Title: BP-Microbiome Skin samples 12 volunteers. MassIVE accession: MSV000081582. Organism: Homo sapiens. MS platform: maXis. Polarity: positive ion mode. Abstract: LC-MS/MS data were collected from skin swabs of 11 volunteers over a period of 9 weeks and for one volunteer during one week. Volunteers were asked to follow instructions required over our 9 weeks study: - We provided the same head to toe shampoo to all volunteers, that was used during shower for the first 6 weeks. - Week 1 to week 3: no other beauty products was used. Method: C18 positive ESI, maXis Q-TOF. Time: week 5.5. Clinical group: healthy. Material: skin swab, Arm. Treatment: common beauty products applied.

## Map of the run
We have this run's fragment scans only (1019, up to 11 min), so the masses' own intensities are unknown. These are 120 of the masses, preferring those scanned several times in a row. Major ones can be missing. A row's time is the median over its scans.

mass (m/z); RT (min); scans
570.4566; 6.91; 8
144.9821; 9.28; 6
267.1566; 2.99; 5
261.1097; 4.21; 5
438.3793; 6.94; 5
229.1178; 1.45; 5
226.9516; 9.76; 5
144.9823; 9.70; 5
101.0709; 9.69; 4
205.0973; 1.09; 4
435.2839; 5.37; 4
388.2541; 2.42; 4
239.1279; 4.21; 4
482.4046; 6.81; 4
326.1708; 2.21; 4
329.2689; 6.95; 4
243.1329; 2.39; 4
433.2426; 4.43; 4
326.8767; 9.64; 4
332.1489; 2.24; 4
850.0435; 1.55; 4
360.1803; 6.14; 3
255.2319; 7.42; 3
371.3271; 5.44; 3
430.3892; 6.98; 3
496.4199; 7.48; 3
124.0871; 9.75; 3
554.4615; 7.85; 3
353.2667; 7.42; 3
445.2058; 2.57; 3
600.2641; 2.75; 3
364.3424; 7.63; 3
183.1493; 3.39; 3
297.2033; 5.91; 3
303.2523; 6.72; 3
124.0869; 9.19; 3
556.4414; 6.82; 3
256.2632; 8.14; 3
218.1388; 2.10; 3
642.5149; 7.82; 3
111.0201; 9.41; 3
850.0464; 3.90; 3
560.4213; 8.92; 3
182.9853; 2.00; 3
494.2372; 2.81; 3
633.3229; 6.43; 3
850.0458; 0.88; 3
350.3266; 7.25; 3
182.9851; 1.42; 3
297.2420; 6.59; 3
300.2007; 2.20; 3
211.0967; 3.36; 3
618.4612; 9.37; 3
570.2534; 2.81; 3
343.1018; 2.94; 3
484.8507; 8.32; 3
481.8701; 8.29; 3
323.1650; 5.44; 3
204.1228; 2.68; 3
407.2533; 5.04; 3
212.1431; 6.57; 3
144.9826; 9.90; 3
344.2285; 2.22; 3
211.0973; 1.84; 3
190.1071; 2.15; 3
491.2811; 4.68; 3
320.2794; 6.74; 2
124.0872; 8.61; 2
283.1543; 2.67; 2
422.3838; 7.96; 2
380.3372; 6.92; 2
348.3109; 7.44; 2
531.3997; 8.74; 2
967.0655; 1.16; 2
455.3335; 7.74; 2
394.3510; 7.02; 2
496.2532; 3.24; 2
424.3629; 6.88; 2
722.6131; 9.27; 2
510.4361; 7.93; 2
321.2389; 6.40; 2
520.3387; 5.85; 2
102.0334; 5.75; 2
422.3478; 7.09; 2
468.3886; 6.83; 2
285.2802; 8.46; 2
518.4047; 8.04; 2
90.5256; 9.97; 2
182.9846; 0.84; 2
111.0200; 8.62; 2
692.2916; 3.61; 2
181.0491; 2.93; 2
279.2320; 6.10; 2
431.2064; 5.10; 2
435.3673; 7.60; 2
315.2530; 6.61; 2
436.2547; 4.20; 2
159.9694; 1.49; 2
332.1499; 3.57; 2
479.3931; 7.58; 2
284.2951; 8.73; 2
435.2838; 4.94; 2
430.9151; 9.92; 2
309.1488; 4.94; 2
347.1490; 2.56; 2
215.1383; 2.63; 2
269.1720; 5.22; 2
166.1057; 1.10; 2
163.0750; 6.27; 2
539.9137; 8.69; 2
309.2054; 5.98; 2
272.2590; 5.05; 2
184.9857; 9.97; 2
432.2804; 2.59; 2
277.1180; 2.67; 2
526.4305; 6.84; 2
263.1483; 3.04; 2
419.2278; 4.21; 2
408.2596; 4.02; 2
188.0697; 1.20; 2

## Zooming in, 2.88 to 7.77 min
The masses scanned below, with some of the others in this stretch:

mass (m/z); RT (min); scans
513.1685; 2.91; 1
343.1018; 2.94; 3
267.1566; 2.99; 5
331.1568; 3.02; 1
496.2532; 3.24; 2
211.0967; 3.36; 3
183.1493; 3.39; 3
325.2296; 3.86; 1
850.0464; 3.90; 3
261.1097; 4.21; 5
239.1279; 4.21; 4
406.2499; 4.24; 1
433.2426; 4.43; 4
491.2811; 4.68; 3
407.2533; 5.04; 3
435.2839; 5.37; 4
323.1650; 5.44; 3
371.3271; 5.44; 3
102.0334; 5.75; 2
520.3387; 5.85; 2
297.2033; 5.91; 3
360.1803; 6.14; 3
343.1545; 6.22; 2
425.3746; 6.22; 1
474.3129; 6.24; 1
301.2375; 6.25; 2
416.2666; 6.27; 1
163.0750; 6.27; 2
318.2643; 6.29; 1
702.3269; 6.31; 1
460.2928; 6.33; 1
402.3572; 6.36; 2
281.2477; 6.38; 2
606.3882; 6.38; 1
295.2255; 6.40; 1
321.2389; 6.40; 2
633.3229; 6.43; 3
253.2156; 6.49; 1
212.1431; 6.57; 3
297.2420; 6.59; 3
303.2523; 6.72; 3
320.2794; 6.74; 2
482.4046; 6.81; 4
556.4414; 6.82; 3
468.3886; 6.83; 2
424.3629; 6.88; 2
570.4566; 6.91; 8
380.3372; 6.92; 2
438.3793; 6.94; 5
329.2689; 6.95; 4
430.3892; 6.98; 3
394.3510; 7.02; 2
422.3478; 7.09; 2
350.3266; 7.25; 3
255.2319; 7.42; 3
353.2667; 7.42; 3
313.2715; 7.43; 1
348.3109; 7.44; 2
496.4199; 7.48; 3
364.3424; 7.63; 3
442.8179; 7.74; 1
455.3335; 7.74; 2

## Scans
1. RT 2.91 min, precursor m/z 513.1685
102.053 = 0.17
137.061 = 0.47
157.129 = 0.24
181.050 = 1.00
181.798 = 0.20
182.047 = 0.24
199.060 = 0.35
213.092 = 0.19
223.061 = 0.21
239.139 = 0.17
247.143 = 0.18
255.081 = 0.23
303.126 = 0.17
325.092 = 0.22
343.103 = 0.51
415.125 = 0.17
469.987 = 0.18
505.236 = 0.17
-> Low-mass fragments fit 102.053 C4H8NO2+.

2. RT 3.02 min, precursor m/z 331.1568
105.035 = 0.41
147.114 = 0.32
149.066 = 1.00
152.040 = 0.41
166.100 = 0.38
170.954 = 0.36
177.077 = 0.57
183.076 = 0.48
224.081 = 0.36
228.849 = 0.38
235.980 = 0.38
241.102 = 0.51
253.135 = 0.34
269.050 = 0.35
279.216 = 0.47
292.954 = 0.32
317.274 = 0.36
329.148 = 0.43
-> Best ion formula, uncertain: C19H23O5+. A better scan would help confirm this. Some main peaks are unassigned, so the spectrum may be mixed.

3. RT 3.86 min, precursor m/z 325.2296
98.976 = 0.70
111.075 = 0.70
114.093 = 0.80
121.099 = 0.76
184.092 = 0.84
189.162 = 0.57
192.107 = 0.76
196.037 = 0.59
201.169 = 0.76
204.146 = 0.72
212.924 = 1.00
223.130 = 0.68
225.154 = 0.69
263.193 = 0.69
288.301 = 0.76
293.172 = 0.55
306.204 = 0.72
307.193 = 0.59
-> The ion is C21H29N2O+. A better scan would help confirm this. Some main peaks are unassigned, so the spectrum may be mixed.

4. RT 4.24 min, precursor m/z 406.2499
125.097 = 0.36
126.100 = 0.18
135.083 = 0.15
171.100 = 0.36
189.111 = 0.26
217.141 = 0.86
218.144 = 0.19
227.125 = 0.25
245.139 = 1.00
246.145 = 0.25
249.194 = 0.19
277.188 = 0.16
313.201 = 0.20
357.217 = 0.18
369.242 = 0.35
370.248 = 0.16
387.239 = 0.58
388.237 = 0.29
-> Precursor loses H2O to 388.237.

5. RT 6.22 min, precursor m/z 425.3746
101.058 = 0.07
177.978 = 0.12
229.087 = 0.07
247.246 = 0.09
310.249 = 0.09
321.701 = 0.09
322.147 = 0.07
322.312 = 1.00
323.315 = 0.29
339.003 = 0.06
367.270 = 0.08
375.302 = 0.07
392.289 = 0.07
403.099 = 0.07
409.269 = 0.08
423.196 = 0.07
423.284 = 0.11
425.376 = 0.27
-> Best ion formula, uncertain: C25H49N2O3+. Confidence 0.59. Class: Carboxylic acids and derivatives.
Possible structures (probability): CCCCCCCCC=CCCCCCCCC(=O)NCCC[N+](C)(C)CC(=O)[O-] as [M+H]+: 45%; CCCCCCCCC=CCCCCCCCC(=O)NCCC[N+](C)(C)CC(=O)O as [M]+: 4%; none of these: 51%
Peaks: 425.376 C25H49N2O3+ precursor; 322.312 C21H40NO+

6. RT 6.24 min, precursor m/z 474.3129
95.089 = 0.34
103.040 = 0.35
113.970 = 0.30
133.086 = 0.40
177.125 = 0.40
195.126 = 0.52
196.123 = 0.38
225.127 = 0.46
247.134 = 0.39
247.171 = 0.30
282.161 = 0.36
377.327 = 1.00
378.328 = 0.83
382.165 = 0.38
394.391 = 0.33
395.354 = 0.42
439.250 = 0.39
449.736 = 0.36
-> Best ion formula, uncertain: C21H48NO8S+. A better scan would help confirm this.

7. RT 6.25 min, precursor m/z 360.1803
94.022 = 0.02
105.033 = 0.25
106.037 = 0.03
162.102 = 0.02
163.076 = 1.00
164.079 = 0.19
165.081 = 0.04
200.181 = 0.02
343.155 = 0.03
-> Likely Di(propylene glycol) dibenzoate, CC(COCC(C)OC(=O)c1ccccc1)OC(=O)c1ccccc1 or a close isomer (C20H22O5, [M+NH4]+). Confidence 0.79. Class: Benzene and substituted derivatives. A better scan would help confirm this.
Possible structures for C20H22O5 [M+NH4]+ (probability): Di(propylene glycol) dibenzoate, CC(COCC(C)OC(=O)c1ccccc1)OC(=O)c1ccccc1: 46%; 2-(2-benzoyloxypropoxy)propyl benzoate, CC(COC(=O)c1ccccc1)OCC(C)OC(=O)c1ccccc1: 19%; 2-(1-benzoyloxypropan-2-yloxy)propyl benzoate, CC(COC(=O)c1ccccc1)OC(C)COC(=O)c1ccccc1: 9%; 3-(3-benzoyloxypropoxy)propyl benzoate, O=C(OCCCOCCCOC(=O)c1ccccc1)c1ccccc1: 8%; none of these: 18%
Peaks: 163.076 C10H11O2+; 105.033 C7H5O+

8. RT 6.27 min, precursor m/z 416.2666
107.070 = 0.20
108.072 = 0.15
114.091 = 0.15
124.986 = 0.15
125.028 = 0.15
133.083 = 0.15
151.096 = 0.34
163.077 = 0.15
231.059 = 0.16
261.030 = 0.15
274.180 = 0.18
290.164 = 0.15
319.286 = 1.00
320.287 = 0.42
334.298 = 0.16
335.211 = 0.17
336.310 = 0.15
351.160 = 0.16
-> The ion is C18H42NO7S+. A better scan would help confirm this.

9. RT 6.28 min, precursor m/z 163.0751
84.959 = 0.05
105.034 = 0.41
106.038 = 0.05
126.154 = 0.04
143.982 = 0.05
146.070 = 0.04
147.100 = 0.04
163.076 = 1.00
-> Ion C10H11O2+, likely [M+H]+ of C10H10O2; structure open. Confidence 0.90.
Possible structures for C10H10O2 [M+H]+ (probability): Benzoylacetone, CC(=O)CC(=O)c1ccccc1: 27%; 1-(7-methoxycyclohepta-1,3,4,6-tetraen-1-yl)ethanone, COC1=CC=C=CC=C1C(C)=O: 9%; Allyl benzoate, C=CCOC(=O)c1ccccc1: 6%; none of these: 58%
Peaks: 163.076 C10H11O2+ precursor; 105.034 C7H5O+

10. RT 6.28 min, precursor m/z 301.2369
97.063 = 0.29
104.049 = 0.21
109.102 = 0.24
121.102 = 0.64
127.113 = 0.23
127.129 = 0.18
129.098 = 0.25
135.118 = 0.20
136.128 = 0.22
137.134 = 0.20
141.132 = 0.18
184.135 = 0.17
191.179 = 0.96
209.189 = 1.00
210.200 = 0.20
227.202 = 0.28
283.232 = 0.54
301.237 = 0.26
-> A weak lead: MG 14:1, C17H32O4, [M+H]+.

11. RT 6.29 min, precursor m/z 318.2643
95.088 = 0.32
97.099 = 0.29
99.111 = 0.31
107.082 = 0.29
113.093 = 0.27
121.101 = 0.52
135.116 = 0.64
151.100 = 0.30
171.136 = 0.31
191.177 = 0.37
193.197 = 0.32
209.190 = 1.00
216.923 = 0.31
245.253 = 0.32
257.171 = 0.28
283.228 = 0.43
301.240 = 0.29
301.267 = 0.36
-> Comes out with scan 10, and the two masses fit one molecule, C17H32O4, as [M+H]+ there and [M+NH4]+ here. That would make the ion C17H36NO4+.

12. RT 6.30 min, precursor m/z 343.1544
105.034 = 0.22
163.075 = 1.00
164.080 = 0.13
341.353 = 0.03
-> Appears at about the same time as scan 7, and the two masses fit one molecule, C20H22O5, as [M+NH4]+ there and [M+H]+ here. Likely Di(propylene glycol) dibenzoate, CC(COCC(C)OC(=O)c1ccccc1)OC(=O)c1ccccc1 or a close isomer (C20H22O5, [M+H]+). A better scan would help confirm this. Confidence 0.70.
Possible structures for C20H22O5 [M+H]+ (probability): Di(propylene glycol) dibenzoate, CC(COCC(C)OC(=O)c1ccccc1)OC(=O)c1ccccc1: 47%; 2-(2-benzoyloxypropoxy)propyl benzoate, CC(COC(=O)c1ccccc1)OCC(C)OC(=O)c1ccccc1: 5%; 3-(3-benzoyloxypropoxy)propyl benzoate, O=C(OCCCOCCCOC(=O)c1ccccc1)c1ccccc1: 5%; none of these: 43%
Peaks: 163.075 C10H11O2+; 105.034 C7H5O+

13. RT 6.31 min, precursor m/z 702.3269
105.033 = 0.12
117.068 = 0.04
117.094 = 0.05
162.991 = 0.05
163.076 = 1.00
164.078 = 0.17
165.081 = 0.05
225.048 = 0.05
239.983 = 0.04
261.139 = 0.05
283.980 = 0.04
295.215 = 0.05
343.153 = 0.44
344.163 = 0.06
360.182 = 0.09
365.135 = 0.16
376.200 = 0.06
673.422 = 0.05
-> [2M+NH4]+ of C20H22O5; a weak lead is Di(propylene glycol) dibenzoate, CC(COCC(C)OC(=O)c1ccccc1)OC(=O)c1ccccc1 or something close to it. This ion alone may not settle the call. Confidence 0.51.
Peaks: 376.200 C17H30NO8+; 360.182 C20H26NO5+; 344.163 C23H22NO2+; 343.153 C20H23O5+; 163.076 C10H11O2+; 105.033 C7H5O+

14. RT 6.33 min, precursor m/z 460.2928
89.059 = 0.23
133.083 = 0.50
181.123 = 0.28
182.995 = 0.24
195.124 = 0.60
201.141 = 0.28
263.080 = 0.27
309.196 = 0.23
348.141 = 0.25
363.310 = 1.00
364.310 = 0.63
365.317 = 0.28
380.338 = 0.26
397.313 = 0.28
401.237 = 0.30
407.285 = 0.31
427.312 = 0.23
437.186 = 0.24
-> The ion is C20H46NO8S+. A better scan would help confirm this.

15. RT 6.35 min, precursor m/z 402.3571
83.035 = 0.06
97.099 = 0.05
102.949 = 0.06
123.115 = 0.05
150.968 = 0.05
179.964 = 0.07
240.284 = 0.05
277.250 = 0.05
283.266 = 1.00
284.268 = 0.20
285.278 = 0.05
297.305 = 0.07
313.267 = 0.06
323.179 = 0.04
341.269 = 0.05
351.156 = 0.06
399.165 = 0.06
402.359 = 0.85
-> The ion is C23H48NO4+. A better scan would help confirm this.

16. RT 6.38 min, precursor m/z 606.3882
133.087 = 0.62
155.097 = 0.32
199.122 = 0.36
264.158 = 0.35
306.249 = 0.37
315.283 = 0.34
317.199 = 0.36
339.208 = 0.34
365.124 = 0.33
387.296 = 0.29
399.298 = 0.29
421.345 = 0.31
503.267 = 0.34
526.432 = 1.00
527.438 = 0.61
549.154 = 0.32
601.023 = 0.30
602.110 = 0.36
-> Best ion formula, uncertain: C27H60NO11S+. A better scan would help confirm this.

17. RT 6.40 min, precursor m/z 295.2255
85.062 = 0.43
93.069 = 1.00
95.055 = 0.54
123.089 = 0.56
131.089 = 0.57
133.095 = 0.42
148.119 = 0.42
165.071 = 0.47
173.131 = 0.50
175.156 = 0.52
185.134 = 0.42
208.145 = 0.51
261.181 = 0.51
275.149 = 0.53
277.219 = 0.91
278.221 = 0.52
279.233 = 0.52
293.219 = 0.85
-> The ion is C18H31O3+. A better scan would help confirm this. Some main peaks are unassigned, so the spectrum may be mixed.

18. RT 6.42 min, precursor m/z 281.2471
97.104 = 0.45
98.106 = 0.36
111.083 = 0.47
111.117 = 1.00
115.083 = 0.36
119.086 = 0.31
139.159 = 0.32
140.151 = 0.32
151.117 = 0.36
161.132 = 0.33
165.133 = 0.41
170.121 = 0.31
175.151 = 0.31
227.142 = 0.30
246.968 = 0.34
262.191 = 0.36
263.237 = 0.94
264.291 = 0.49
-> The ion is C18H33O2+. Some main peaks are unassigned, so the spectrum may be mixed.

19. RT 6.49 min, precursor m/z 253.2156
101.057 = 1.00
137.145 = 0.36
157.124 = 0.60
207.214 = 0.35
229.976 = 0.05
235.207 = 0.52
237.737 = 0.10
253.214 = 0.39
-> Best ion formula, uncertain: C16H29O2+. A better scan would help confirm this. Some main peaks are unassigned, so the spectrum may be mixed.

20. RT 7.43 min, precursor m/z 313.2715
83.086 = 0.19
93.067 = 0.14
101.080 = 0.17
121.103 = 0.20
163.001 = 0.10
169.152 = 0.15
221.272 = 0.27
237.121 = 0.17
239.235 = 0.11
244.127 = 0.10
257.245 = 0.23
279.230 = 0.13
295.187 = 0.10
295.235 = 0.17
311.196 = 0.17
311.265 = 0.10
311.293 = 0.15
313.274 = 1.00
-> Best ion formula, uncertain: C19H37O3+. A better scan would help confirm this.

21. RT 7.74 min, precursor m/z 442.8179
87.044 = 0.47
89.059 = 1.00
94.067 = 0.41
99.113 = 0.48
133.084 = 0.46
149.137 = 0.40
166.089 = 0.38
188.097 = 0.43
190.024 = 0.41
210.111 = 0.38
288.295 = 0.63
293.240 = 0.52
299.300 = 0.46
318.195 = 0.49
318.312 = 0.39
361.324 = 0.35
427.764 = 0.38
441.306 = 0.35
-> Low-mass fragments fit 89.059 C4H9O2+, 87.044 C4H7O2+. Commonly read as 89.059 (polyethylene glycol unit), though other structures fit.

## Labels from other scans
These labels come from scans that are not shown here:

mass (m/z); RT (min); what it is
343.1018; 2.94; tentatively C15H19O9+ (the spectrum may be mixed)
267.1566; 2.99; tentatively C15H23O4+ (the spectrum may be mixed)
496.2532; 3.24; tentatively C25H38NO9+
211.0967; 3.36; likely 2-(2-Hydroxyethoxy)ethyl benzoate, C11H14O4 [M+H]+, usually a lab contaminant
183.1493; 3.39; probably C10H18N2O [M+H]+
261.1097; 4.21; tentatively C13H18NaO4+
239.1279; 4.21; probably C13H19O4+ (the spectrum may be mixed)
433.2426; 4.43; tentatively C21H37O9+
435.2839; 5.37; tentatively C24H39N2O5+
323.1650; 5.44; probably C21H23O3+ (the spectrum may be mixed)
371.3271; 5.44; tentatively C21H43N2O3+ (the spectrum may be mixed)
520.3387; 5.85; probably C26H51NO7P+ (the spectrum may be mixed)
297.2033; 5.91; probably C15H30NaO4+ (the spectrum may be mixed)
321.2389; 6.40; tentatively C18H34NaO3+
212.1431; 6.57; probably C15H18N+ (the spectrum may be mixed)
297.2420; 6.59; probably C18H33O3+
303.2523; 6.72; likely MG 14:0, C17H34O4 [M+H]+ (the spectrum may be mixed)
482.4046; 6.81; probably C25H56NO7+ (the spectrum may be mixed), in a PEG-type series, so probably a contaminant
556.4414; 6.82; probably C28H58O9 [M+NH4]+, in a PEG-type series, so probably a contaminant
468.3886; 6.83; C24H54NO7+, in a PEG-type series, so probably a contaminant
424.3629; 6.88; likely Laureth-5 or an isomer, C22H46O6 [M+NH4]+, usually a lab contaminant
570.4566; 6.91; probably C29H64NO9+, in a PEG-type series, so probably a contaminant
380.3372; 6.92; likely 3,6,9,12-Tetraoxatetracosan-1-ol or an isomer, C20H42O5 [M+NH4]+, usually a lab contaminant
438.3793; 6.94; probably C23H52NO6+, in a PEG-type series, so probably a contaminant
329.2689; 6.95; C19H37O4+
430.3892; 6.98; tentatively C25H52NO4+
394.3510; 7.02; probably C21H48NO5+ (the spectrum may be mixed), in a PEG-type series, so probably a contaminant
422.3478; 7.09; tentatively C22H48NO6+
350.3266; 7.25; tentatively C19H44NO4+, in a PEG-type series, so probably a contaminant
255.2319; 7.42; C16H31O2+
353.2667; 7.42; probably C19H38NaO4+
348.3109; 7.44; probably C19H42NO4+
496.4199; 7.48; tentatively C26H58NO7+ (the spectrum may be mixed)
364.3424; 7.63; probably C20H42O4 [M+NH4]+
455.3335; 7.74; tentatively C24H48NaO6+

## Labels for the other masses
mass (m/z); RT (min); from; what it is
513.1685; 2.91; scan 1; no label
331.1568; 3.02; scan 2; tentatively C19H23O5+ (the spectrum may be mixed)
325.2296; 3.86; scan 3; probably C21H29N2O+ (the spectrum may be mixed)
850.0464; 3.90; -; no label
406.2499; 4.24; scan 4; no label
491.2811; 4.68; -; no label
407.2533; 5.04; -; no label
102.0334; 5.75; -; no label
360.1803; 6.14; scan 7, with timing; probably [M+NH4]+ of the molecule that gives 343.1545 (likely Di(propylene glycol) dibenzoate or an isomer), usually a lab contaminant
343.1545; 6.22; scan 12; likely Di(propylene glycol) dibenzoate or an isomer, C20H22O5 [M+H]+, usually a lab contaminant
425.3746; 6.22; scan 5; tentatively C25H49N2O3+
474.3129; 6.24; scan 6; tentatively C21H48NO8S+, in a PEG-type series, so probably a contaminant
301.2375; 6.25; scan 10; tentatively MG 14:1, C17H32O4 [M+H]+
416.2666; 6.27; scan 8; probably C18H42NO7S+
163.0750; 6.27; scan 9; probably C10H10O2 [M+H]+
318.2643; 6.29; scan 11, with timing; probably [M+NH4]+ of the molecule that gives 301.2375 (tentatively MG 14:1)
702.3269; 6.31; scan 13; tentatively Di(propylene glycol) dibenzoate or an isomer, C20H22O5 [2M+NH4]+, usually a lab contaminant
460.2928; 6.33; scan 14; probably C20H46NO8S+
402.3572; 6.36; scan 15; probably C23H48NO4+
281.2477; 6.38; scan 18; probably C18H33O2+ (the spectrum may be mixed)
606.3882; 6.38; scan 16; tentatively C27H60NO11S+, in a PEG-type series, so probably a contaminant
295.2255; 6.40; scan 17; probably C18H31O3+ (the spectrum may be mixed)
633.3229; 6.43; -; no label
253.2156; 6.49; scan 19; tentatively C16H29O2+ (the spectrum may be mixed)
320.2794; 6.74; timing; probably [M+NH4]+ of the molecule that gives 303.2523 (likely MG 14:0)
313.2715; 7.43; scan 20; tentatively C19H37O3+
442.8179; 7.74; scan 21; no label

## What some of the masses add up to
- At 6.22 min, 2 masses probably come from one molecule, likely Di(propylene glycol) dibenzoate or an isomer (C20H22O5), usually a lab contaminant: 343.1545 [M+H]+ and 360.1803 [M+NH4]+.
- At 6.25 min, 2 masses probably come from one molecule, tentatively MG 14:1 (C17H32O4): 301.2375 [M+H]+ and 318.2643 [M+NH4]+.
- At 6.72 min, 2 masses probably come from one molecule, likely MG 14:0 (C17H34O4): 303.2523 [M+H]+ and 320.2794 [M+NH4]+.